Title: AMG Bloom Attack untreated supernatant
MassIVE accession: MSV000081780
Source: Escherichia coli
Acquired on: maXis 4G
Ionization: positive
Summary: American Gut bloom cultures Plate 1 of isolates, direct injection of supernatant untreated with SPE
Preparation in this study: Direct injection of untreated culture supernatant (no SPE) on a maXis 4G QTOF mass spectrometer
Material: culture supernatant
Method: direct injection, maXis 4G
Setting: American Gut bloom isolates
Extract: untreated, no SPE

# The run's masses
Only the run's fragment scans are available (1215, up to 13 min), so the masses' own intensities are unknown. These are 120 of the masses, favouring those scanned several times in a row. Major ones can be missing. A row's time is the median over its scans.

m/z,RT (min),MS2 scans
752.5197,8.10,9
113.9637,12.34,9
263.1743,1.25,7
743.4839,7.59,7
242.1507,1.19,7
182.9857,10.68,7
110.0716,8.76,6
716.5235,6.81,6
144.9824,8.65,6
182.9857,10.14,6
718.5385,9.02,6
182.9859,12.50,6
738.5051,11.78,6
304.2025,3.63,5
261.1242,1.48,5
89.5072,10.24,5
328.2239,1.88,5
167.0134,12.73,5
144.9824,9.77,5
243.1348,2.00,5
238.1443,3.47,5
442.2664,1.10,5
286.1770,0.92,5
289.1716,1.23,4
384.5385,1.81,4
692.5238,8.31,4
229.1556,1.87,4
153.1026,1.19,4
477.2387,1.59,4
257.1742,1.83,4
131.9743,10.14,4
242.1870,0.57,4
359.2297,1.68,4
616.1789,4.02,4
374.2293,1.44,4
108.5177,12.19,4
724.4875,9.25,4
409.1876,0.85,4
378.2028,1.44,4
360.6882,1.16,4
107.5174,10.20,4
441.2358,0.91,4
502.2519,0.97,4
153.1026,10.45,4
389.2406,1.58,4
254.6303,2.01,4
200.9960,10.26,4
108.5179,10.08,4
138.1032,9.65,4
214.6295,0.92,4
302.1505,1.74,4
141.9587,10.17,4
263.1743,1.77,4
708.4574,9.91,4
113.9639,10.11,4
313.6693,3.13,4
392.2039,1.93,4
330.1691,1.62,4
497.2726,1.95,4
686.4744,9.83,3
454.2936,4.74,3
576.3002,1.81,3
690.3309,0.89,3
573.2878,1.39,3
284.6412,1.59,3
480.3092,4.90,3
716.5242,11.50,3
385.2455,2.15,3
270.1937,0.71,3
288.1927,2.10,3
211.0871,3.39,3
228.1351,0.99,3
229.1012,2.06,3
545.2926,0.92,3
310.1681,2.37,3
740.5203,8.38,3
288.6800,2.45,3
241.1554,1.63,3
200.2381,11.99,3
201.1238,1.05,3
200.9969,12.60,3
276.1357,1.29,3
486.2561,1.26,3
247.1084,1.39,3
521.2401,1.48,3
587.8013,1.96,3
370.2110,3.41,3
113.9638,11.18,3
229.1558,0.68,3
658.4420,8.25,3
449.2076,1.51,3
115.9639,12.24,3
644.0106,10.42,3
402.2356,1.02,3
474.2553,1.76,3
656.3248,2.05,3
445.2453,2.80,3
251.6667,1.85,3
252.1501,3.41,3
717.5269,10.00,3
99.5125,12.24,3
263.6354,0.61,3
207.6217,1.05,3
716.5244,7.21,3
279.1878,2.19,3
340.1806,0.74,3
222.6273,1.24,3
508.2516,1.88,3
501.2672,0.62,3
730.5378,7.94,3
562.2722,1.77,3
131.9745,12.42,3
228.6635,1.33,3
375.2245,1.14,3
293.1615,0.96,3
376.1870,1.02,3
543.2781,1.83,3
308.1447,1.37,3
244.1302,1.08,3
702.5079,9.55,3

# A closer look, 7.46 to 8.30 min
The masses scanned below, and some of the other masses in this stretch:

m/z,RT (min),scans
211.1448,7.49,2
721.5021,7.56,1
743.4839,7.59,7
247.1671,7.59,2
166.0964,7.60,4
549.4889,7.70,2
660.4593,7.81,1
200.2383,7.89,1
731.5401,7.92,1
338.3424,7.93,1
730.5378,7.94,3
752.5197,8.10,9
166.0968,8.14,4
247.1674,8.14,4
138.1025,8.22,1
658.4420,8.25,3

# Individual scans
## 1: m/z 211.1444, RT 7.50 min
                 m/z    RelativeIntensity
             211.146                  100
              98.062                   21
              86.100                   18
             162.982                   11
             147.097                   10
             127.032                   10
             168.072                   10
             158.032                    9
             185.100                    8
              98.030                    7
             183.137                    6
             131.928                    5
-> Best ion formula, uncertain: C11H19N2O2+.

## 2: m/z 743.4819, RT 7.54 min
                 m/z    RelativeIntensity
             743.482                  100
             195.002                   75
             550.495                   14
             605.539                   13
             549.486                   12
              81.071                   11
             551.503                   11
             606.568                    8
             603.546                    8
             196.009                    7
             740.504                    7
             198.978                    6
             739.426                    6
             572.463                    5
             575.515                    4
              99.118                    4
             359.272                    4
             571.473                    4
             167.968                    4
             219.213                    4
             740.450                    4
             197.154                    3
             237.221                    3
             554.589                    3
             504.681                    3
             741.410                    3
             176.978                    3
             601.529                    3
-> Likely formula C38H73O10P ([M+Na]+, ion C38H73NaO10P+). Likely class: Glycerophospholipids.
Peak assignments: 743.482 C38H73NaO10P+ precursor; 605.539 C35H73O7+; 575.515 C34H72O4P+; 237.221 C16H29O+; 198.978 C7H4O5P+; 197.154 C12H21O2+; 195.002 C3H9NaO6P+; 99.118 C7H15+

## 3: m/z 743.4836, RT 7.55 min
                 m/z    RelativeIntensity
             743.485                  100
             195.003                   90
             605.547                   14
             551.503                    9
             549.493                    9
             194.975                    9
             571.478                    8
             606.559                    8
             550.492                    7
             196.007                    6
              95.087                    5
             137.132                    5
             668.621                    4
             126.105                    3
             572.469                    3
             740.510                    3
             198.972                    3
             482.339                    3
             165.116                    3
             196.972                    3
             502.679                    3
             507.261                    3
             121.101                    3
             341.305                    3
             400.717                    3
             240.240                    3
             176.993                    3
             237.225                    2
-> Likely formula C38H73O10P ([M+Na]+, ion C38H73NaO10P+). Likely class: Glycerophospholipids.
Peak assignments: 743.485 C38H73NaO10P+ precursor; 195.003 C3H9NaO6P+; 137.132 C10H17+

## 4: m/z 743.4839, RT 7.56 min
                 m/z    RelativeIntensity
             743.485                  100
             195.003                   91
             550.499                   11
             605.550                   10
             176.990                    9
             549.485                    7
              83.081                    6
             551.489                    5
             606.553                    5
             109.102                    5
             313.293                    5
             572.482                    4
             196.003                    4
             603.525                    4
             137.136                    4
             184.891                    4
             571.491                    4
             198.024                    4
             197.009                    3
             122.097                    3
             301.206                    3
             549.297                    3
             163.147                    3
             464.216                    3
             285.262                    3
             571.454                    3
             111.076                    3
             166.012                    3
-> Likely formula C38H73O10P ([M+Na]+, ion C38H73NaO10P+). Likely class: Glycerophospholipids.
Peak assignments: 743.485 C38H73NaO10P+ precursor; 571.491 C34H67O6+; 195.003 C3H9NaO6P+; 109.102 C8H13+

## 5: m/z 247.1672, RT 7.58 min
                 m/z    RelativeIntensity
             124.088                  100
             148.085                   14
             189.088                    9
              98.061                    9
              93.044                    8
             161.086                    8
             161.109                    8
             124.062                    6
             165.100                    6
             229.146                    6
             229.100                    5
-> Best ion formula, uncertain: C12H19N6+. A better scan would help confirm this.
Peak assignments: 189.088 C8H9N6+; 124.088 C6H10N3+; 93.044 C5H5N2+

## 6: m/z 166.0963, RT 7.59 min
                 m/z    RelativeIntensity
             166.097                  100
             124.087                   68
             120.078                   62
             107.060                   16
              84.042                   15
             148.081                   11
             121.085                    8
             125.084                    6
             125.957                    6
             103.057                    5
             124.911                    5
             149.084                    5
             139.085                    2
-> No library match. Formula: undetermined. By mass alone: 107.060 C6H7N2+.

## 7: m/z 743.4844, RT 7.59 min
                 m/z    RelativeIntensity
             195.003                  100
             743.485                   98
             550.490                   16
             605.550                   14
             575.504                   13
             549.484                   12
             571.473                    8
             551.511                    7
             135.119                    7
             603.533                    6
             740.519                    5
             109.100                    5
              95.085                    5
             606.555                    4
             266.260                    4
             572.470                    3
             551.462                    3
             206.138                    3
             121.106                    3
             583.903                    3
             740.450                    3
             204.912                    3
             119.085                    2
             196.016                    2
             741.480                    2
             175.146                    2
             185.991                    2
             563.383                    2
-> Likely formula C38H73O10P ([M+Na]+, ion C38H73NaO10P+). Likely class: Glycerophospholipids.
Peak assignments: 743.485 C38H73NaO10P+ precursor; 603.533 C37H72NaO4+; 549.484 C33H66NaO4+; 195.003 C3H9NaO6P+; 95.085 C7H11+

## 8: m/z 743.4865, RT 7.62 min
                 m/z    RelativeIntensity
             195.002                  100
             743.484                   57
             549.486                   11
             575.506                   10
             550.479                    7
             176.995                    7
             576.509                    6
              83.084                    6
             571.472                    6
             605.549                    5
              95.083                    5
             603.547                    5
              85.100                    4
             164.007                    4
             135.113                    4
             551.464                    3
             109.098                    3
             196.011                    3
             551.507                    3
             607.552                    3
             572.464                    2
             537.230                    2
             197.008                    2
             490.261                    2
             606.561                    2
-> The ion is C38H73NaO10P+.

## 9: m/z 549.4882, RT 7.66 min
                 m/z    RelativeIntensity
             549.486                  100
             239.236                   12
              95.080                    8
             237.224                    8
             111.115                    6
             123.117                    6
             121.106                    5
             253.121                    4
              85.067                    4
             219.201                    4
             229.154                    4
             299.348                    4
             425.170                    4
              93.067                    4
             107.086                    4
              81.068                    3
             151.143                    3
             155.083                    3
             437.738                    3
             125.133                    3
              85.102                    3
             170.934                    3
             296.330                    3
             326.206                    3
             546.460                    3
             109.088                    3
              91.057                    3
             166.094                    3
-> Best ion formula, uncertain: C35H65O4+.

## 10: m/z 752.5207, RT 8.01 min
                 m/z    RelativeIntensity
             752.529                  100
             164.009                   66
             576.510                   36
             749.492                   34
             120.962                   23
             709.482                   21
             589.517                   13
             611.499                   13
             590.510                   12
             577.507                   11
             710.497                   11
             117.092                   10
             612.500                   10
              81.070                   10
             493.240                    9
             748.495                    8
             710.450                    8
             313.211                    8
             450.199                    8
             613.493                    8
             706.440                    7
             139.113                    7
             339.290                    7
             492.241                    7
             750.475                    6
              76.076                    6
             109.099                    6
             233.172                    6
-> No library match. Formula: undetermined. Precursor loses C2H8NO4P to 611.499. By mass alone: 139.113 C9H15O+, 117.092 C6H13O2+, 81.070 C6H9+, 76.076 C3H10NO+.

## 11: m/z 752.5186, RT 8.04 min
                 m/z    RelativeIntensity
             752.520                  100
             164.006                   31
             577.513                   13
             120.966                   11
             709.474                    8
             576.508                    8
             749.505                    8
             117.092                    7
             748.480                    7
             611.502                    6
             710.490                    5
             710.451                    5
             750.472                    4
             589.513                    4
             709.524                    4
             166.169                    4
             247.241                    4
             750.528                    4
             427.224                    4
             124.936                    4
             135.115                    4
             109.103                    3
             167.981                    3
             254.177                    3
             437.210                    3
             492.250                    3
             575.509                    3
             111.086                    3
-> Best ion formula, uncertain: C40H76NNaO8P+. A better scan would help confirm this.

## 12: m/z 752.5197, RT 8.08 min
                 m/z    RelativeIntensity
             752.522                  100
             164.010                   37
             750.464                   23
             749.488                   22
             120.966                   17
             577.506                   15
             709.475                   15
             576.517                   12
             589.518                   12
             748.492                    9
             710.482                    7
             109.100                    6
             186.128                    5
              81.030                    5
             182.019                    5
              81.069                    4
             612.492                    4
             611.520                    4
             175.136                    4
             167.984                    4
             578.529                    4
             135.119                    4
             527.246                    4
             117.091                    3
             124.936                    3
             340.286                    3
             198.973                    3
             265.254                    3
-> Likely formula C40H76NO8P ([M+Na]+, ion C40H76NNaO8P+).

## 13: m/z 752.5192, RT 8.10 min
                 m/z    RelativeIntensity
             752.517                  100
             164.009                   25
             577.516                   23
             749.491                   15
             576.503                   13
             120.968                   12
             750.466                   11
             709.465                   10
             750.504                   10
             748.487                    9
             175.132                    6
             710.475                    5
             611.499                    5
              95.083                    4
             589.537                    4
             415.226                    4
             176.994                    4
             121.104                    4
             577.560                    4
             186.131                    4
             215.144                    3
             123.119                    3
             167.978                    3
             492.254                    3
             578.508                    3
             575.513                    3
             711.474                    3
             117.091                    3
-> Best ion formula, uncertain: C40H76NNaO8P+.
Peak assignments: 752.517 C40H76NNaO8P+ precursor; 710.475 C37H70NNaO8P+; 709.465 C37H69NNaO8P+•; 611.499 C38H68NaO4+; 415.226 C21H36O6P+; 215.144 C15H19O+; 175.132 C9H19O3+; 164.009 C2H8NNaO4P+; 120.968 C2H2O4P+; 117.091 C6H13O2+

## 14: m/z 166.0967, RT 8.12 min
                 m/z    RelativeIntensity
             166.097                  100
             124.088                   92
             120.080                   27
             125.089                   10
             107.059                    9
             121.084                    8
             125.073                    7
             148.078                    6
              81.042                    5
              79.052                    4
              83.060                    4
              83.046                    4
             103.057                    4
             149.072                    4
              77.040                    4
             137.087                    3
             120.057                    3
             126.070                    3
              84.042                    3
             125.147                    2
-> Likely formula C8H11N3O ([M+H]+, ion C8H12N3O+). A better scan would help confirm this.
Peak assignments: 166.097 C8H12N3O+ precursor; 149.072 C8H9N2O+; 124.088 C6H10N3+; 83.060 C4H7N2+
Ranked candidates for C8H11N3O [M+H]+: 0.07 N-(2,5-dimethylpyrimidin-4-yl)acetamide, CC(=O)Nc1nc(C)ncc1C (in silico); 0.03 N-(4,6-dimethylpyrimidin-2-yl)acetamide, CC(=O)Nc1nc(C)cc(C)n1; 0.90 other

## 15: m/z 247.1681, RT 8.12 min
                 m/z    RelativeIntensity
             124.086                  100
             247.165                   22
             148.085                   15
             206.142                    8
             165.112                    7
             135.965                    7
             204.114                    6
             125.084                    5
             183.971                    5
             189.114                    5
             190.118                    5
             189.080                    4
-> Best ion formula, uncertain: C12H19N6+. A better scan would help confirm this.
Peak assignments: 247.165 C12H19N6+ precursor; 189.114 C10H13N4+; 124.086 C6H10N3+

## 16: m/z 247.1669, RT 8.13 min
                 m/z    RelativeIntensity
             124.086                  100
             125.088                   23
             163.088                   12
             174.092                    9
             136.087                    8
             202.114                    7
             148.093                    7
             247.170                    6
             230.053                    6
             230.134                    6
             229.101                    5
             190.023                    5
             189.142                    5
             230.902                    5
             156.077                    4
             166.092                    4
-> The ion is C12H19N6+. A better scan would help confirm this.
Peak assignments: 136.087 C7H10N3+; 124.086 C6H10N3+

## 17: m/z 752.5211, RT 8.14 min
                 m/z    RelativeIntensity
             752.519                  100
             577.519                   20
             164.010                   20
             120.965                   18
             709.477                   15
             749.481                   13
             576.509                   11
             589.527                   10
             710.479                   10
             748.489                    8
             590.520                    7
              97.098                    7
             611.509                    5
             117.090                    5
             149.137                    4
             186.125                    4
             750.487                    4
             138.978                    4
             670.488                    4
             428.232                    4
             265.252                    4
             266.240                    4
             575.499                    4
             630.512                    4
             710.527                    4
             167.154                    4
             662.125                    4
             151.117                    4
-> Best ion formula, uncertain: C40H76NNaO8P+.
Peak assignments: 752.519 C40H76NNaO8P+ precursor; 709.477 C38H71NaO8P+; 630.512 C39H68NO5+; 575.499 C35H68NaO4+; 265.252 C18H33O+; 186.125 C11H17NNa+

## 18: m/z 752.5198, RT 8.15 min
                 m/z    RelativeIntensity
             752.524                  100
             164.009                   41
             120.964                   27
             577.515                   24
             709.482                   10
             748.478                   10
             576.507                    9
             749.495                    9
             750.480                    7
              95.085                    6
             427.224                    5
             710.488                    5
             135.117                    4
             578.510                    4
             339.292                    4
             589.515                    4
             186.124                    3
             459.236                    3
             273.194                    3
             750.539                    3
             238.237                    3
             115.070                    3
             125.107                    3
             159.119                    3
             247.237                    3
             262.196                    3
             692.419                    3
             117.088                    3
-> Best ion formula, uncertain: C40H76NNaO8P+.
Peak assignments: 752.524 C40H76NNaO8P+ precursor; 709.482 C38H71NaO8P+; 589.515 C36H70NaO4+; 186.124 C11H17NNa+; 164.009 C2H8NNaO4P+; 135.117 C10H15+; 95.085 C7H11+

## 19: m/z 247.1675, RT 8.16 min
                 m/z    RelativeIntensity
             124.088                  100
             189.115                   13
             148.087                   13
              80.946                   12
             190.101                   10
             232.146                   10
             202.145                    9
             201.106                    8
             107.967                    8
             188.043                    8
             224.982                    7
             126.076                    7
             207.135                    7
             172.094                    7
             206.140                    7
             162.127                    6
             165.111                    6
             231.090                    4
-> Best ion formula, uncertain: C12H19N6+. A better scan would help confirm this.
Peak assignments: 207.135 C9H15N6+; 206.140 C10H16N5+; 148.087 C8H10N3+; 124.088 C6H10N3+

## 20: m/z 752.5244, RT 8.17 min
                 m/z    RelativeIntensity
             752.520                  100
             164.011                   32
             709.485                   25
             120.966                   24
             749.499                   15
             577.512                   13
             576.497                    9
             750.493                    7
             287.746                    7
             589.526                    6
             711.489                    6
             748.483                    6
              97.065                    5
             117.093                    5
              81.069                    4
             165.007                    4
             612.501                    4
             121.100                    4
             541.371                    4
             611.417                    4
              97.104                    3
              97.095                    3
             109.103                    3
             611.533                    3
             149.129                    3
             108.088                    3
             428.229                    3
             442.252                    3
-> Best ion formula, uncertain: C40H76NNaO8P+.

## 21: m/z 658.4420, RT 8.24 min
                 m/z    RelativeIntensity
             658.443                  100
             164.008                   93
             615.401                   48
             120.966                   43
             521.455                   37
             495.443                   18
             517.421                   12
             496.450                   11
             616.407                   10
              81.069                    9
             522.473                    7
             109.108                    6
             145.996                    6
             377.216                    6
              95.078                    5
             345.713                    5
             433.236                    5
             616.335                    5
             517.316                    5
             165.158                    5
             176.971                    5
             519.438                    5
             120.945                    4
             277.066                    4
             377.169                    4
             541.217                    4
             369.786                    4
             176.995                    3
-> Likely formula C33H66NO8P ([M+Na]+, ion C33H66NNaO8P+). Likely class: Glycerophospholipids.
Peak assignments: 658.443 C33H66NNaO8P+ precursor; 615.401 C31H61NaO8P+; 521.455 C31H62NaO4+; 519.438 C31H60NaO4+; 517.421 C31H58NaO4+; 495.443 C31H59O4+; 377.169 C15H31NaO7P+; 164.008 C2H8NNaO4P+; 81.069 C6H9+

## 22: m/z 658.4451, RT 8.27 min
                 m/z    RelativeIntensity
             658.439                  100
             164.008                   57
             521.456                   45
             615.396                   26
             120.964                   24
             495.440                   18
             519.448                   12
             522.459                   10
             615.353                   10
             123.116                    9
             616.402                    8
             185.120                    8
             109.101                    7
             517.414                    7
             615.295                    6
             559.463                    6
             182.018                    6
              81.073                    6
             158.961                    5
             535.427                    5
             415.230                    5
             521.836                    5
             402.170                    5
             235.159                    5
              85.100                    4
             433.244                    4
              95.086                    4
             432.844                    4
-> Probably PE 28:0, C33H66NO8P, as [M+Na]+.
Peak assignments: 658.439 C33H66NNaO8P+ precursor; 615.396 C31H61NaO8P+; 535.427 C31H61NaO3P+; 521.456 C31H62NaO4+; 185.120 C13H15N+•; 182.018 C2H10NNaO5P+; 164.008 C2H8NNaO4P+; 109.101 C8H13+; 95.086 C7H11+; 85.100 C6H13+

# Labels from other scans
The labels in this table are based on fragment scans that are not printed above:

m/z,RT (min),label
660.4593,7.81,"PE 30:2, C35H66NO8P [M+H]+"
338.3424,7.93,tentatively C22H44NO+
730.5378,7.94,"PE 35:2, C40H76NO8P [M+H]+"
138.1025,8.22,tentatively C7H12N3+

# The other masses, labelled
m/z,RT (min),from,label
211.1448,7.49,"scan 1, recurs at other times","tentatively C11H19N2O2+ (perhaps background, or a peak's tail)"
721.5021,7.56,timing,probably [M+H]+ of the molecule that gives 743.4839 (C38H73O10P)
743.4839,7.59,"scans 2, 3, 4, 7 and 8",probably C38H73O10P [M+Na]+
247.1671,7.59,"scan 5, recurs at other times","tentatively C12H19N6+ (perhaps background, or a peak's tail)"
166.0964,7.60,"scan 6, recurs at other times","unknown (perhaps background, or a peak's tail)"
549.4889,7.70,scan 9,tentatively C35H65O4+
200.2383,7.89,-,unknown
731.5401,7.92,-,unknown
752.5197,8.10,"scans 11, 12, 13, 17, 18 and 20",probably C40H76NO8P [M+Na]+
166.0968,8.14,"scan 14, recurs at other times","probably C8H11N3O [M+H]+ (perhaps background, or a peak's tail)"
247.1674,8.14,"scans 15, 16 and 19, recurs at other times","tentatively C12H19N6+ (perhaps background, or a peak's tail)"
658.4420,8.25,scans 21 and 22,"likely PE 28:0, C33H66NO8P [M+Na]+"

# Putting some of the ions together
- At 7.59 min, 2 masses probably come from one molecule, C38H73O10P: 743.4839 [M+Na]+ and 721.5021 [M+H]+.